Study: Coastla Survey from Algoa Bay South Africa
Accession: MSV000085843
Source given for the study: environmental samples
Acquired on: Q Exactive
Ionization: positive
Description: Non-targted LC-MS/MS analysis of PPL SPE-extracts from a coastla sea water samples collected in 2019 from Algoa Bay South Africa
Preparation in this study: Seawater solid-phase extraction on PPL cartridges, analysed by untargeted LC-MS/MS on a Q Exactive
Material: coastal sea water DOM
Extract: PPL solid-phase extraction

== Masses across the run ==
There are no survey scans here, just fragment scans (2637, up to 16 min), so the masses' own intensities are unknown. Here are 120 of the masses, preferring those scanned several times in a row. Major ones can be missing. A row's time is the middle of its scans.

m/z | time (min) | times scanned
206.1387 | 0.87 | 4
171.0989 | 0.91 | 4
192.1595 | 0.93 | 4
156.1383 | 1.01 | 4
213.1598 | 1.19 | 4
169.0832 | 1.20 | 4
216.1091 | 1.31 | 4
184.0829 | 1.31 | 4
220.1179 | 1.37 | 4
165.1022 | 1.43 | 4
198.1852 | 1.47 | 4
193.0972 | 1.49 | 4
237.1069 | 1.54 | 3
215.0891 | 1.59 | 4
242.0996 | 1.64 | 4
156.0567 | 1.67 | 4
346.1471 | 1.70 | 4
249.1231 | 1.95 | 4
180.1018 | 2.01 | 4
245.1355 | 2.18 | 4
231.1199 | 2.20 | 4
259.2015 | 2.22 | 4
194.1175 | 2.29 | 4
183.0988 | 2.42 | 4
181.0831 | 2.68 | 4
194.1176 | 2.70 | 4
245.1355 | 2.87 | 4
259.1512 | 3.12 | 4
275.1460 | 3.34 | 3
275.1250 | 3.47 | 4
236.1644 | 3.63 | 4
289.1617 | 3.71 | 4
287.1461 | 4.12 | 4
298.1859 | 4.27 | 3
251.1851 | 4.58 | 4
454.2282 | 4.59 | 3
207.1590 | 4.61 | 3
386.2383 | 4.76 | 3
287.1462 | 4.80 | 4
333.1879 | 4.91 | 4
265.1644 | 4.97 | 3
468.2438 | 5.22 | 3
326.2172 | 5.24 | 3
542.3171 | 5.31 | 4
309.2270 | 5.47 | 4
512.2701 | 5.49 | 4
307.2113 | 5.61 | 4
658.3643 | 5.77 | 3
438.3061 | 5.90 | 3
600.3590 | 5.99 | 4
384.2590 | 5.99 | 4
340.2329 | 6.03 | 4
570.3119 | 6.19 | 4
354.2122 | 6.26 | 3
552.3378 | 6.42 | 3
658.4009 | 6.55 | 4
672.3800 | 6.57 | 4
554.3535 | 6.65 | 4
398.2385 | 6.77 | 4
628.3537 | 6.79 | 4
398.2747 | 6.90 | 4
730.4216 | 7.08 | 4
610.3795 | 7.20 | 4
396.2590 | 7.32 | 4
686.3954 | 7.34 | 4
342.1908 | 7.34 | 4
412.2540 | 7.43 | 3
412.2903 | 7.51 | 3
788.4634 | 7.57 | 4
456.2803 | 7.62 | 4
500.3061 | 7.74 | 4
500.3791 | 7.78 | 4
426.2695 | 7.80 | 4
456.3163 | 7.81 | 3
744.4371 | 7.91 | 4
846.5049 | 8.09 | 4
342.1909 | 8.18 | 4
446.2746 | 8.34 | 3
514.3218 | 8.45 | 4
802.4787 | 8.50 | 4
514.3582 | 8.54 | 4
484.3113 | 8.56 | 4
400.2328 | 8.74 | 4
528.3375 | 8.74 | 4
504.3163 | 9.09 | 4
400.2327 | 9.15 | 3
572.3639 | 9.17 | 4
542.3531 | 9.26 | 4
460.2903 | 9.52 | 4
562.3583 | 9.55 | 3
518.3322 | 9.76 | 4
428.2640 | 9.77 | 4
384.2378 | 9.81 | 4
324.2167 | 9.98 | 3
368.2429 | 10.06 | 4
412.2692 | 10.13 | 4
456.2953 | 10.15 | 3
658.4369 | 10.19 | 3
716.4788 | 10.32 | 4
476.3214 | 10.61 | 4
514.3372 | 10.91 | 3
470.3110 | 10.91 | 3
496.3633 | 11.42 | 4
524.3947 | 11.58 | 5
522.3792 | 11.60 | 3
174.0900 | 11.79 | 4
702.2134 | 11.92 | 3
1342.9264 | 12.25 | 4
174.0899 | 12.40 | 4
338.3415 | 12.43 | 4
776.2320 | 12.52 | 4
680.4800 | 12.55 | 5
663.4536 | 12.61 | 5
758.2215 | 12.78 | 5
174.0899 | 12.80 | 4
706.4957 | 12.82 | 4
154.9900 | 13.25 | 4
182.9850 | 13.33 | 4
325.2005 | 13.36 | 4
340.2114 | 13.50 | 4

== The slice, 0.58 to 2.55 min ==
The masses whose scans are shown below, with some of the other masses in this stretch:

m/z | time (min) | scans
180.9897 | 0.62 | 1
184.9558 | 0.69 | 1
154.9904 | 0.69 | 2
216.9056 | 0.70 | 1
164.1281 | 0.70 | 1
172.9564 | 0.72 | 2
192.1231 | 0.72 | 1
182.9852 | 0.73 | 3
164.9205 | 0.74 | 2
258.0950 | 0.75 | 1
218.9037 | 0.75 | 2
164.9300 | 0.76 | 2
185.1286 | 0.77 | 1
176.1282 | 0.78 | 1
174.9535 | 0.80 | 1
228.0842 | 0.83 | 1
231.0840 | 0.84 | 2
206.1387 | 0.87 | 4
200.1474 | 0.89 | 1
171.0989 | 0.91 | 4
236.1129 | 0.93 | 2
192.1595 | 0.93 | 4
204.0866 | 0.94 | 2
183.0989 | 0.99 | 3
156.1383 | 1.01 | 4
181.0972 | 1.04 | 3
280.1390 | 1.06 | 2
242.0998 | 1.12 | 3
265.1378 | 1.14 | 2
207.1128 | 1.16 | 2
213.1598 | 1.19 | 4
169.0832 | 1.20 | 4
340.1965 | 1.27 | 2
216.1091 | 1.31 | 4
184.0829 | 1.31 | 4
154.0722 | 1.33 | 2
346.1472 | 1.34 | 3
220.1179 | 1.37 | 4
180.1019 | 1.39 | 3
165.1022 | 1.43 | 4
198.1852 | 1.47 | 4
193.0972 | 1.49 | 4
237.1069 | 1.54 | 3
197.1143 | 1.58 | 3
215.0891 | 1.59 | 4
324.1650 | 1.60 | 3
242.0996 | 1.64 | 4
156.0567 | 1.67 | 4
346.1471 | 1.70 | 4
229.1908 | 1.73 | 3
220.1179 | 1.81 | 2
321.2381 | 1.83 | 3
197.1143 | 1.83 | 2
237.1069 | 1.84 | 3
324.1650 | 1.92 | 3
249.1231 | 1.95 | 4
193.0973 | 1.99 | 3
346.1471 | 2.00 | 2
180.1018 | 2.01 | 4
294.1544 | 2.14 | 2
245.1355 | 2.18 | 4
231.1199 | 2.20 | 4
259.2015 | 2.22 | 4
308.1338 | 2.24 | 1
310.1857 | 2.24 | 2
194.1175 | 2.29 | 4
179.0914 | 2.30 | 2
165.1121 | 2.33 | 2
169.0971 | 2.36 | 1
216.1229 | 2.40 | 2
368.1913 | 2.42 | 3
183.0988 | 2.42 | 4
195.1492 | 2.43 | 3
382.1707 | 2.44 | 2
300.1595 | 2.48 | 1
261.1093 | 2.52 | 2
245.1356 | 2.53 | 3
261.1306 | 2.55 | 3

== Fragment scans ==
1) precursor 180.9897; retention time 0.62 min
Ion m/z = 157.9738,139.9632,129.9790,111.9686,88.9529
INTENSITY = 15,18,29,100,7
Likely inorganic or metal-containing ion. Confidence 0.80.

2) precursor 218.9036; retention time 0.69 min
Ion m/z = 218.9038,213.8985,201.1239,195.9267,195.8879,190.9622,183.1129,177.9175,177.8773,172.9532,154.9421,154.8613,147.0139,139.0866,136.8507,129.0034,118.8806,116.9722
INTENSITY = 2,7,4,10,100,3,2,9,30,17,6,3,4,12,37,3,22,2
Likely inorganic or metal-containing ion. Confidence 0.80.

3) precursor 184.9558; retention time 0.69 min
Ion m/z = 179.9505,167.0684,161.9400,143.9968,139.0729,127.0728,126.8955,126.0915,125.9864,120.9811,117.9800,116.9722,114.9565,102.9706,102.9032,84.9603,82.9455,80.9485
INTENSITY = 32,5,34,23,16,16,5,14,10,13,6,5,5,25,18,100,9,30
Likely inorganic or metal-containing ion. Confidence 0.80.

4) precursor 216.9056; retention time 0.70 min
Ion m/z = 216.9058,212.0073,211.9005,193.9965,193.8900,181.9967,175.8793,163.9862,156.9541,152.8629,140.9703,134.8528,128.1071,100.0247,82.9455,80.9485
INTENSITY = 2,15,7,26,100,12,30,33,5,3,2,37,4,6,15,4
Likely inorganic or metal-containing ion. Confidence 0.80.

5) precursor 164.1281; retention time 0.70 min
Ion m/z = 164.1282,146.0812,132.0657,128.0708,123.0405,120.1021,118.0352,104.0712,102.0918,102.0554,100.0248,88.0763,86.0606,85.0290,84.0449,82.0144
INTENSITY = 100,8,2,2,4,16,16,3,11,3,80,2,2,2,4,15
Likely formula C7H18NO3 ([M]+, ion C7H18NO3+).

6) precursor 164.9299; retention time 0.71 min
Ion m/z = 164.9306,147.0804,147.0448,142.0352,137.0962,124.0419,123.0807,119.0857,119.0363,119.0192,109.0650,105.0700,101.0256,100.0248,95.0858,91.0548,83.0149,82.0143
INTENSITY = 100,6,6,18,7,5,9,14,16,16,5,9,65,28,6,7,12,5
No annotation.

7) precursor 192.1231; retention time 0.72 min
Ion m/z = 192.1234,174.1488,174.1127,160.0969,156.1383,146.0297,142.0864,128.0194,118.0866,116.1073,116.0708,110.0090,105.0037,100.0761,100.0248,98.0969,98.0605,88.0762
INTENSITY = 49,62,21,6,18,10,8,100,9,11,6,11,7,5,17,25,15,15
Losses from the precursor: H2O to 174.1127. Ion formula probably C8H18NO4+. Much of the strong signal is not assigned to this ion.

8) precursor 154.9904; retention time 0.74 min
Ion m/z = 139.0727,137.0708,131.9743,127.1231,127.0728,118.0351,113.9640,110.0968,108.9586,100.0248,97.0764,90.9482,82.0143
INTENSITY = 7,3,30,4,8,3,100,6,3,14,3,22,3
Probably not a sample metabolite as such: iron adduct ion, FeC4H7N2O+. Confidence 0.89.

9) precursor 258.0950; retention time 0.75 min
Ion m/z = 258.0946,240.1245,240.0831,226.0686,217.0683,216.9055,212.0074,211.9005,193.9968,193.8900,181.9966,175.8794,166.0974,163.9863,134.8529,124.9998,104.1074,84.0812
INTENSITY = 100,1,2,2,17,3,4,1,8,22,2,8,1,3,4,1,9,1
Composition C9H17NNaO6+; not identified further. This ion alone may not settle the call.

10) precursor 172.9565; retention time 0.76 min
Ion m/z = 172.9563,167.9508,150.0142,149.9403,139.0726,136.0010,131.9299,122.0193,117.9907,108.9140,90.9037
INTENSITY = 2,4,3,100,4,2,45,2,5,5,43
Likely inorganic or metal-containing ion. Confidence 0.80.

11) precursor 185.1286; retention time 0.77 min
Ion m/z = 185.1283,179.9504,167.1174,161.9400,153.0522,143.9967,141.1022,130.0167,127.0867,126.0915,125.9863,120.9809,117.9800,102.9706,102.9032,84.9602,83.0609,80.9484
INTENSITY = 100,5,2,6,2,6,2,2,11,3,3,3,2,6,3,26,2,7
Ion formula probably C9H17N2O2+. This spectrum alone may not be enough to confirm it.

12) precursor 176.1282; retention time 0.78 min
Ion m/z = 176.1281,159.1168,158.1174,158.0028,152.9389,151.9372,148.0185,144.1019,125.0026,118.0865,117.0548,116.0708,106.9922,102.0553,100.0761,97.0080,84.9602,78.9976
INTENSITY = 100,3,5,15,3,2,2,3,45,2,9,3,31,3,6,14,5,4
Losses from the precursor: H2O to 158.1174, C3H9N to 117.0548. Composition C8H18NO3+; not identified further. A better scan would help confirm this. Much of the strong signal is not assigned to this ion.

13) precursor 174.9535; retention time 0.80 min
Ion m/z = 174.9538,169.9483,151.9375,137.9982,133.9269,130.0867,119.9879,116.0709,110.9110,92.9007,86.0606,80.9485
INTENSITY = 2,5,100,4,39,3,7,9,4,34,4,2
Likely inorganic or metal-containing ion. Confidence 0.80.

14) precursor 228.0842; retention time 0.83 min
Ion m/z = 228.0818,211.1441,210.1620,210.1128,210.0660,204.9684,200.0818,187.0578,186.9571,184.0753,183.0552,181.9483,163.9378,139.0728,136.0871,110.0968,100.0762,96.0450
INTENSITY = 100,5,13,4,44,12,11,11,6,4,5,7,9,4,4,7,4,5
By mass alone: 136.0871 C7H10N3+, 100.0762 C5H10NO+.

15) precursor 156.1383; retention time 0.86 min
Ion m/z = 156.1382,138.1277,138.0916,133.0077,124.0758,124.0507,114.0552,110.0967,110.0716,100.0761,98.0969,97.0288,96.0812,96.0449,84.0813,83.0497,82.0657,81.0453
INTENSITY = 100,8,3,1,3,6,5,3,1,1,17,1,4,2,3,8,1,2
Losses from the precursor: H2O to 138.1277, C2H6O to 110.0967. Likely formula C9H17NO ([M+H]+, ion C9H18NO+). Confidence 0.82.

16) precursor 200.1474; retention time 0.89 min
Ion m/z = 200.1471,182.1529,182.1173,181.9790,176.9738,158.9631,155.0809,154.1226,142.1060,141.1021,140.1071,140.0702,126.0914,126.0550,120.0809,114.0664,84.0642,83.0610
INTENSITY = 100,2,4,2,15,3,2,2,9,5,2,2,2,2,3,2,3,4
Unknown.

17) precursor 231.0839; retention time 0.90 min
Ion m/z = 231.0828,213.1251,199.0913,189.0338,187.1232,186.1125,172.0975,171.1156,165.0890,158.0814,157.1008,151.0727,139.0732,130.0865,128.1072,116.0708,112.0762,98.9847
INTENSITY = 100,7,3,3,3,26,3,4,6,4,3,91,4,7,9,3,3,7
No annotation.

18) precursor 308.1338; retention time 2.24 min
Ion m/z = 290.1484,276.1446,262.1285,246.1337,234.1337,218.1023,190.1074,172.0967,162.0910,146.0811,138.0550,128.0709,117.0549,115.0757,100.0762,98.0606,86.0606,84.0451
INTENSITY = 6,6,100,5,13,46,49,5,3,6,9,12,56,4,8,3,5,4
Composition C12H22NO8+; not identified further. Confidence 0.99. Likely class: Carboxylic acids and derivatives.

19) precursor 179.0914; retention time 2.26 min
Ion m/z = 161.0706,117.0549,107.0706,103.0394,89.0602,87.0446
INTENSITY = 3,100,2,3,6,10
Likely formula C7H14O5 ([M+H]+, ion C7H15O5+). Confidence 1.00.
Possible structures for C7H14O5 [M+H]+ (probability):
2-(2-hydroxyethoxy)ethyl 2-methoxyacetate, COCC(=O)OCCOCCO: 17%
other: 83%

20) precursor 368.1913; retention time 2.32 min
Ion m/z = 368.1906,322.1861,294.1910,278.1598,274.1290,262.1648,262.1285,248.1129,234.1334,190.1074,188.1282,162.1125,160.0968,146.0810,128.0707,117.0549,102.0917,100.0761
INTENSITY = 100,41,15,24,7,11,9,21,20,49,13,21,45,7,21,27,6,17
Likely formula C15H29NO9 ([M+H]+, ion C15H30NO9+). Confidence 0.94.

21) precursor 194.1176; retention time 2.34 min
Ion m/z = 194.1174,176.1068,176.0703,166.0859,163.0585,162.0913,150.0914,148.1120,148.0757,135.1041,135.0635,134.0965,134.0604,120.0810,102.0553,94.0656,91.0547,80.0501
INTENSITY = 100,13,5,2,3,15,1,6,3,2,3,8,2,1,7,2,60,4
Likely formula C11H15NO2 ([M+H]+, ion C11H16NO2+). Confidence 0.89.

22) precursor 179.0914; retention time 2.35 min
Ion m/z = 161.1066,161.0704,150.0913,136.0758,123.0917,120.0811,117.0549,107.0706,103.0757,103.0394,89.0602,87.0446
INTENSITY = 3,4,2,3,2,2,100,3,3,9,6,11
Likely formula C7H14O5 ([M+H]+, ion C7H15O5+). Confidence 0.99.
Possible structures for C7H14O5 [M+H]+ (probability):
2-(2-hydroxyethoxy)ethyl 2-methoxyacetate, COCC(=O)OCCOCCO: 17%
other: 83%

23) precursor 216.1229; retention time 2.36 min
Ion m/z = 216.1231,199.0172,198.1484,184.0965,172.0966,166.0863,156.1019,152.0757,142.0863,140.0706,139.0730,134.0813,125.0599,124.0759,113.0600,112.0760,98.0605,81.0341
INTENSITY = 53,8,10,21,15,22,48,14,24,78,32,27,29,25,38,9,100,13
Composition C10H18NO4+; not identified further. Confidence 1.00.

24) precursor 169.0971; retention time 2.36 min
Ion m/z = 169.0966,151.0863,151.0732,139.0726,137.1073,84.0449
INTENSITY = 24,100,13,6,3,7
Composition C8H13N2O2+; not identified further. Confidence 0.96.
Possible structures for C8H12N2O2 [M+H]+ (probability):
N-cyclopropyl-5-oxopyrrolidine-2-carboxamide, O=C1CCC(C(=O)NC2CC2)N1: 14%
other: 86%

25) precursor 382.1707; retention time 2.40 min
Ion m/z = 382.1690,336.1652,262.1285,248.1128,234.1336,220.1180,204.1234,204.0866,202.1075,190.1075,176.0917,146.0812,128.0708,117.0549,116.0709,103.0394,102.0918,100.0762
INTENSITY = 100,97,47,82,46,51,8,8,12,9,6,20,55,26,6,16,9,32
Composition C15H28NO10+; not identified further. Confidence 1.00.

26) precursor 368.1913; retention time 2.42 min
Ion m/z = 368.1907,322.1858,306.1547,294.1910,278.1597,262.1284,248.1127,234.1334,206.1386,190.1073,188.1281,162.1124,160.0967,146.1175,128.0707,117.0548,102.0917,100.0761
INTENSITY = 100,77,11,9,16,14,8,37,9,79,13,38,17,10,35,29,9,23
Likely formula C15H29NO9 ([M+H]+, ion C15H30NO9+). Confidence 0.95.

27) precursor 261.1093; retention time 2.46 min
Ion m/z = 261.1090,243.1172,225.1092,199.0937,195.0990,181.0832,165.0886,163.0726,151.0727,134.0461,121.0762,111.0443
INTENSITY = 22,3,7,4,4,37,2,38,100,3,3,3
Level 4: C11H13N6O2+.

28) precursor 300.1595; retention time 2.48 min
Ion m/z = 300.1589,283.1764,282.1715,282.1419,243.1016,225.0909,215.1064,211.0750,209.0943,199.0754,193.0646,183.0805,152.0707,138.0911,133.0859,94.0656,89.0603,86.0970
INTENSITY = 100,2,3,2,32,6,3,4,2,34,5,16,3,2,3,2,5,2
Composition C18H22NO3+; not identified further. Confidence 1.00.

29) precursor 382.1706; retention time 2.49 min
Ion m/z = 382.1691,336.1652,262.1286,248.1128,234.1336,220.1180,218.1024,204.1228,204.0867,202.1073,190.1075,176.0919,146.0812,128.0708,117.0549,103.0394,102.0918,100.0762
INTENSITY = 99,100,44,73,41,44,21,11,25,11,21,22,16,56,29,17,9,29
Composition C15H28NO10+; not identified further. Confidence 1.00.

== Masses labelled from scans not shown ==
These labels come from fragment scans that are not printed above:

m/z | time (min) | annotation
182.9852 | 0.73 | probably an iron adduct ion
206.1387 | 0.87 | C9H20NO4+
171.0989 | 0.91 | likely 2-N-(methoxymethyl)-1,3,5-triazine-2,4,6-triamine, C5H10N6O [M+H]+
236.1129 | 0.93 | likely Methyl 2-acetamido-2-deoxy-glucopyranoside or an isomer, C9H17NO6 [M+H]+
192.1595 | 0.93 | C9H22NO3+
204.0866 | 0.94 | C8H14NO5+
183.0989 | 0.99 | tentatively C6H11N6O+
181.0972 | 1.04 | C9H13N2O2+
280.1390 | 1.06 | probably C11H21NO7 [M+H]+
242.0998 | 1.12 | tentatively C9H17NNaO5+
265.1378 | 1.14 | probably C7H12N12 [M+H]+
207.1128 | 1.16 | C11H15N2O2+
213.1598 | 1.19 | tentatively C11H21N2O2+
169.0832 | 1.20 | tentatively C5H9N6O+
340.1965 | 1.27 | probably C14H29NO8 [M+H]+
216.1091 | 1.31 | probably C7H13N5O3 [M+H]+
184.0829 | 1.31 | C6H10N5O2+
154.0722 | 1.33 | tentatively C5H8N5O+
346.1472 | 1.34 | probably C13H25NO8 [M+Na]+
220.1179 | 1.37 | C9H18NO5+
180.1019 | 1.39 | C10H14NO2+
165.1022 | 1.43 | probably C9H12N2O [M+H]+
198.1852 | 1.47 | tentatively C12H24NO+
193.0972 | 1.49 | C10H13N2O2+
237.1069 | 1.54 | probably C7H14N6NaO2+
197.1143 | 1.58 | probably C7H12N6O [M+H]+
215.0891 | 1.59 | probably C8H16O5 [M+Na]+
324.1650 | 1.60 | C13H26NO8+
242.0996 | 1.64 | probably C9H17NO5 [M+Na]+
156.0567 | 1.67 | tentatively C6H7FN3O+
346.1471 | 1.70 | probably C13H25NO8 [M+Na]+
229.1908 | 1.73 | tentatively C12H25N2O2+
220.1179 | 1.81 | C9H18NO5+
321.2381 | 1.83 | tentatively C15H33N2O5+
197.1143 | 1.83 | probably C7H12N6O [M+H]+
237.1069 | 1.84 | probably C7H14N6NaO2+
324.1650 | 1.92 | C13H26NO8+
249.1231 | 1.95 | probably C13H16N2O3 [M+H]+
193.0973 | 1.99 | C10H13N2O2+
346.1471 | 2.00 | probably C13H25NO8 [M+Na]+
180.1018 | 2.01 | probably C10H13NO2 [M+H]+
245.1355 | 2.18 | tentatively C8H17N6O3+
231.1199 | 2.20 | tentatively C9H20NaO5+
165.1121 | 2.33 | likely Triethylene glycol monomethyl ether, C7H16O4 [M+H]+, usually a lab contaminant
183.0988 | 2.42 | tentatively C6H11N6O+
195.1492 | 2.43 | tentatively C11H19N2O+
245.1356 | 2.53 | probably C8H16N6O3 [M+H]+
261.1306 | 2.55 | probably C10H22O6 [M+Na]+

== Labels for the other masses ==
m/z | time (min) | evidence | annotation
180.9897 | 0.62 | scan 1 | probably an inorganic or metal-containing ion
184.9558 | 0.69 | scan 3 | probably an inorganic or metal-containing ion
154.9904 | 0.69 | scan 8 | probably an iron adduct ion
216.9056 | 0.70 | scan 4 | probably an inorganic or metal-containing ion
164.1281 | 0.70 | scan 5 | probably C7H18NO3 [M]+
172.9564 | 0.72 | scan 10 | probably an inorganic or metal-containing ion
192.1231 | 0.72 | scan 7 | tentatively C8H18NO4+ (the spectrum may be mixed)
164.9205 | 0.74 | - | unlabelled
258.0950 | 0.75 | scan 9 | probably C9H17NNaO6+
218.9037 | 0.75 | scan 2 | probably an inorganic or metal-containing ion
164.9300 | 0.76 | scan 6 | unlabelled
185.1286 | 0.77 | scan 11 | tentatively C9H17N2O2+
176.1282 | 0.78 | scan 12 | probably C8H18NO3+ (the spectrum may be mixed)
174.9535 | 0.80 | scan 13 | probably an inorganic or metal-containing ion
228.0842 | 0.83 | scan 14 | unlabelled
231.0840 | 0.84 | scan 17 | unlabelled
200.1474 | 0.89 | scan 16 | unlabelled
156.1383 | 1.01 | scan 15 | probably C9H17NO [M+H]+
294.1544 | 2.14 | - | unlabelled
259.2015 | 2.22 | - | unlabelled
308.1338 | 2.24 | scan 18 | C12H22NO8+, in a PEG-type series, so probably a contaminant
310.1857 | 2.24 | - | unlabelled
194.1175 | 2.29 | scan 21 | probably C11H15NO2 [M+H]+
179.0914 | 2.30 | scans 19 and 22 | probably C7H14O5 [M+H]+
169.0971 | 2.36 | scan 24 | C8H13N2O2+
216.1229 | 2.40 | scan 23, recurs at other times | C10H18NO4+ (perhaps background, or a peak's tail)
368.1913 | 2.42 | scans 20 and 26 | probably C15H29NO9 [M+H]+
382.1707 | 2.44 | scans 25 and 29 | C15H28NO10+
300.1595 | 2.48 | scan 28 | C18H22NO3+
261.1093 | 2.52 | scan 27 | C11H13N6O2+